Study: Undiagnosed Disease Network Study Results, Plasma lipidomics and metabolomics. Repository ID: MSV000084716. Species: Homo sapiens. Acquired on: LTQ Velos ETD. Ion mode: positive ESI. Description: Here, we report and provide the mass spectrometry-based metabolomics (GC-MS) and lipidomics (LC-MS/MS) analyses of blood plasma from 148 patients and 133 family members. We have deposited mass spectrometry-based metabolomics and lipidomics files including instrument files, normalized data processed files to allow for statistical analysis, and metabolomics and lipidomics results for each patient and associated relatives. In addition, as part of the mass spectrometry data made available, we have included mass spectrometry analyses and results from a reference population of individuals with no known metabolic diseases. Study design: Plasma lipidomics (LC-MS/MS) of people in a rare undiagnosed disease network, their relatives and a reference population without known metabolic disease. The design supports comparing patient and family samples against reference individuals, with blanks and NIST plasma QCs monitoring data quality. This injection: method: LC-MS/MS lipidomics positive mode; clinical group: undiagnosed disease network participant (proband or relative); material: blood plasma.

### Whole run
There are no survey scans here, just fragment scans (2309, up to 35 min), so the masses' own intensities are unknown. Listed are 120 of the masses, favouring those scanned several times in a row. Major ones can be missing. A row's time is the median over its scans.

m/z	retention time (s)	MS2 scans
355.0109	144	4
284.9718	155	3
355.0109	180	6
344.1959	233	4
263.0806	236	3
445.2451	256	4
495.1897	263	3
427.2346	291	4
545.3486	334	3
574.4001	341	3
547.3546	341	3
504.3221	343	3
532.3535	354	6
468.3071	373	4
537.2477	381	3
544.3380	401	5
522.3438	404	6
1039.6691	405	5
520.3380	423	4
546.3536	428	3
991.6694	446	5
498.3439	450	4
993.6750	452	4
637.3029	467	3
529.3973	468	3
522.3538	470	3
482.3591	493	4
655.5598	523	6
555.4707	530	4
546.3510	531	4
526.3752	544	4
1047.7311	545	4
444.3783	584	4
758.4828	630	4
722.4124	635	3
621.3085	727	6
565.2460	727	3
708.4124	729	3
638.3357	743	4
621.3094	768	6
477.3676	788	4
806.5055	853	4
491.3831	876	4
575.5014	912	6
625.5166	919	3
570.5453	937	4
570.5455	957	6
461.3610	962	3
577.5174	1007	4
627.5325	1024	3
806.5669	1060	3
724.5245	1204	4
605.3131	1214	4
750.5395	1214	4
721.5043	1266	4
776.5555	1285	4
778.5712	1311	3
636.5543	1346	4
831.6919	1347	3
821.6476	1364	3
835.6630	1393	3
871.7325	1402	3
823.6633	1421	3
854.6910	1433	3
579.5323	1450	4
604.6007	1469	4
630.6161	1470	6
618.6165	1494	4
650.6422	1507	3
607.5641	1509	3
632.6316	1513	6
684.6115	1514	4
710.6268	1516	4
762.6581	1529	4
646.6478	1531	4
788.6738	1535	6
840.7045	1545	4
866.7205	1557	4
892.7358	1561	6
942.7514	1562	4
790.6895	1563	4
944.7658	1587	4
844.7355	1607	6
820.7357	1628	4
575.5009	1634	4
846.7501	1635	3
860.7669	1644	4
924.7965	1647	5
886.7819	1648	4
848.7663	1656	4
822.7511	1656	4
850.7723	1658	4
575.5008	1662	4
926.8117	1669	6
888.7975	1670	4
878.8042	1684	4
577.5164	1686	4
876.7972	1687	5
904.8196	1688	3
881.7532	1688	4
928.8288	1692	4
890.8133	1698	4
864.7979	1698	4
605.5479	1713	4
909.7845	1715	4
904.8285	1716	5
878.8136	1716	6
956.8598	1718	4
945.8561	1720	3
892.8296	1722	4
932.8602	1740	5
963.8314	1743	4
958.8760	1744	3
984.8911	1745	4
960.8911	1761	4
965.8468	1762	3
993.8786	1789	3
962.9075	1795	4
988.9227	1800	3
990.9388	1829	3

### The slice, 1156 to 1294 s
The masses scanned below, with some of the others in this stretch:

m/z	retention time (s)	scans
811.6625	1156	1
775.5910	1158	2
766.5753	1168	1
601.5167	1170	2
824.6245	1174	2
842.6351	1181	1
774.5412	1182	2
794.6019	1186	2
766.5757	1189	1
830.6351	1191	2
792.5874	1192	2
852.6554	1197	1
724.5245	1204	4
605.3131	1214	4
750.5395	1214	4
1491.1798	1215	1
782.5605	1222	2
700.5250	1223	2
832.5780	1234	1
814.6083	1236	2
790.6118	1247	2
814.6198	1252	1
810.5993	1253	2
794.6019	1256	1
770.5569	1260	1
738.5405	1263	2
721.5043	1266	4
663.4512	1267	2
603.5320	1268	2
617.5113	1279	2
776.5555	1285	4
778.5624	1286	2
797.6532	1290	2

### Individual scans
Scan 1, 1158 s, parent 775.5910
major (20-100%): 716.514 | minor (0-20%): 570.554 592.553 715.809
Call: Ion formula probably C42H84N2O8P+. This scan alone may not settle the call.

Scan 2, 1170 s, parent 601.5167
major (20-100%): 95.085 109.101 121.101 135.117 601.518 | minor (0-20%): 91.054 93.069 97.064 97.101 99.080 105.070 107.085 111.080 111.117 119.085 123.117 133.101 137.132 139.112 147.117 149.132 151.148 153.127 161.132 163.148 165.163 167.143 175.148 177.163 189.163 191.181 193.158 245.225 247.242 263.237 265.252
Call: Likely formula C39H70O5 ([M+H-H2O]+, ion C39H69O4+). Confidence 0.84.
Annotated peaks:
- 601.518 precursor
- 265.252 C18H33O+
- 263.237 C18H31O+
- 247.242 C18H31+
- 245.225 C18H29+
- 189.163 C14H21+
- 177.163 C13H21+
- 175.148 C13H19+
- 167.143 C11H19O+
- 165.163 C12H21+
- 163.148 C12H19+
- 161.132 C12H17+
- 153.127 C10H17O+
- 151.148 C11H19+
- 149.132 C11H17+
- 147.117 C11H15+
- 137.132 C10H17+
- 135.117 C10H15+
- 133.101 C10H13+
- 123.117 C9H15+
- 121.101 C9H13+
- 119.085 C9H11+
- 111.117 C8H15+
- 111.080 C7H11O+
- 109.101 C8H13+
- 107.085 C8H11+
- 105.070 C8H9+
- 99.080 C6H11O+
- 97.101 C7H13+
- 97.064 C6H9O+
- 95.085 C7H11+
- 93.069 C7H9+
- 91.054 C7H7+

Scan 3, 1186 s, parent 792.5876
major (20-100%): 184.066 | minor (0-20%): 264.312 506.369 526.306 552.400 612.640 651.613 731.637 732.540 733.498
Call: Ion formula probably C46H83NO7P+.

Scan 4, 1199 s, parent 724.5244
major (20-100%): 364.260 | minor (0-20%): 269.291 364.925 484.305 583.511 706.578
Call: Ion formula probably C41H75NO7P+. Confidence 0.85.
Annotated peaks:
- 364.260 C18H39NO4P+

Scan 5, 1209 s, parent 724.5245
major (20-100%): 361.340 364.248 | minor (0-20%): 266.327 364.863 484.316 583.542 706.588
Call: Ion formula probably C41H75NO7P+. Confidence 0.84. Likely class: Glycerophospholipids. This scan alone may not settle the call.
Annotated peaks:
- 364.248 C21H34NO4+

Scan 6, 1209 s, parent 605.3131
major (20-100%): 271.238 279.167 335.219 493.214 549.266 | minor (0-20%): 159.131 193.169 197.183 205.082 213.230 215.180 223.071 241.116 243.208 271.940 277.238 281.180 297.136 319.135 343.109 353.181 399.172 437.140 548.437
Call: The ion is C33H51O6P2+. This scan alone may not settle the call.

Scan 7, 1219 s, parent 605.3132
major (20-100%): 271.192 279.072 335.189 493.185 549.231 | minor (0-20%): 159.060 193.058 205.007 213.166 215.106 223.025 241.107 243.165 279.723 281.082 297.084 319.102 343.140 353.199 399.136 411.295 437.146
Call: The ion is C33H51O6P2+. This scan alone may not settle the call.

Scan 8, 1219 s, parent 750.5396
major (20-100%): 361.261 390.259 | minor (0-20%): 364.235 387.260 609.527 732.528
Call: Ion formula probably C43H77NO7P+. This scan alone may not settle the call.

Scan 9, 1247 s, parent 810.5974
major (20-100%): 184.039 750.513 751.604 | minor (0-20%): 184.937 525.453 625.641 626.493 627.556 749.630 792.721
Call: Ion formula probably C46H85NO8P+.

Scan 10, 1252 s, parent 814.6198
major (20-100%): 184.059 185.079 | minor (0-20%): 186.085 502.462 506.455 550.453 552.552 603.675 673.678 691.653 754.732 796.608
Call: Tentatively the lipid PC 38:3 (C46H86NO8P, [M+H]+). The selected precursor is its M+2 isotope peak. Confidence 0.55.

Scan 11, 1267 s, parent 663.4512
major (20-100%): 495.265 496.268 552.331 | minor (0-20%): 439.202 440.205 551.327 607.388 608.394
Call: Likely Tris(2,4-di-tert-butylphenyl)phosphate, CC(C)(C)c1ccc(OP(=O)(Oc2ccc(C(C)(C)C)cc2C(C)(C)C)Oc2ccc(C(C)(C)C)cc2C(C)(C)C)c(C(C)(C)C)c1 (C42H63O4P, [M+H]+).

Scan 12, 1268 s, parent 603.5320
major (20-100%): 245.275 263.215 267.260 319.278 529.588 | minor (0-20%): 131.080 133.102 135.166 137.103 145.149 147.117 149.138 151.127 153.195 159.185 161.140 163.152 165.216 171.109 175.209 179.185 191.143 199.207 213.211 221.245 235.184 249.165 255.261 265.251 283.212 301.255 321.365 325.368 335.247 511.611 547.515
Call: Ion formula probably C39H71O4+. This scan alone may not settle the call.

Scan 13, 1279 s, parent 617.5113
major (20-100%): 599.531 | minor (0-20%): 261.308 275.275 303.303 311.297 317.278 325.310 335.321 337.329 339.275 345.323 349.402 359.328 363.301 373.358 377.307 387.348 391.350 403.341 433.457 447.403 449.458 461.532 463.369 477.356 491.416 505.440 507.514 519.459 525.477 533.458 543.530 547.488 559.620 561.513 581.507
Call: Ion formula probably C39H69O5+. Much of the strong signal is not assigned to this ion.

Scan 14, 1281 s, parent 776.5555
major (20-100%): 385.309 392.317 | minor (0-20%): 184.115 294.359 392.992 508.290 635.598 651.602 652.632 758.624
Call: Ion formula probably C45H79NO7P+. Confidence 0.87. Likely class: Glycerophospholipids. This scan alone may not settle the call.
Annotated peaks:
- 392.317 C24H42NO3+
- 385.309 C26H41O2+

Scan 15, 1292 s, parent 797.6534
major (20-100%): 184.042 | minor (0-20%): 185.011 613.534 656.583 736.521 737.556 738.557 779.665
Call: Ion formula probably C46H90N2O6P+. This scan alone may not settle the call. Much of the strong signal is not assigned to this ion.

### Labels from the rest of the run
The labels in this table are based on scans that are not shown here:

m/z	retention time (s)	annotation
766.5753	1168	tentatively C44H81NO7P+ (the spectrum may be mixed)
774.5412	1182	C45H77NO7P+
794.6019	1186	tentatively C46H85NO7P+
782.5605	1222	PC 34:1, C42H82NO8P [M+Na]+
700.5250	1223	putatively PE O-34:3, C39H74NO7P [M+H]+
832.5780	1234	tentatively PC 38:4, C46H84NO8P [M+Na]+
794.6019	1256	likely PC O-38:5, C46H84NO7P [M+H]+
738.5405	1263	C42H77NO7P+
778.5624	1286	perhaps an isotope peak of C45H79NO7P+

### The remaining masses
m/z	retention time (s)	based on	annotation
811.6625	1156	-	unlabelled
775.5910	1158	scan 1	tentatively C42H84N2O8P+
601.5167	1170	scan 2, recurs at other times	probably C39H70O5 [M+H-H2O]+ (perhaps background, or a peak's tail)
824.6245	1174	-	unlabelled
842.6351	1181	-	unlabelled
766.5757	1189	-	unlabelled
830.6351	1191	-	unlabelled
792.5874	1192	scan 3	tentatively C46H83NO7P+
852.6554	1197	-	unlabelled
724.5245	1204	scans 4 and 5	tentatively C41H75NO7P+
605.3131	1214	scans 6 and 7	probably C33H51O6P2+
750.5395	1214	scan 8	tentatively C43H77NO7P+
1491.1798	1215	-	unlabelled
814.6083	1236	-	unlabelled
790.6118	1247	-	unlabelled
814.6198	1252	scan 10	perhaps an isotope peak of C46H87NO8P+
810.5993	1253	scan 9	tentatively C46H85NO8P+
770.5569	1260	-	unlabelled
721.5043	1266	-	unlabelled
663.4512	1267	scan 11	likely Tris(2,4-di-tert-butylphenyl)phosphate, C42H63O4P [M+H]+, usually a lab contaminant
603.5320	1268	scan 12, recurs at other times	tentatively C39H71O4+ (perhaps background, or a peak's tail)
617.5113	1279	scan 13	tentatively C39H69O5+ (the spectrum may be mixed)
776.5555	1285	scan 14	tentatively C45H79NO7P+
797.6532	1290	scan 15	tentatively C46H90N2O6P+ (the spectrum may be mixed)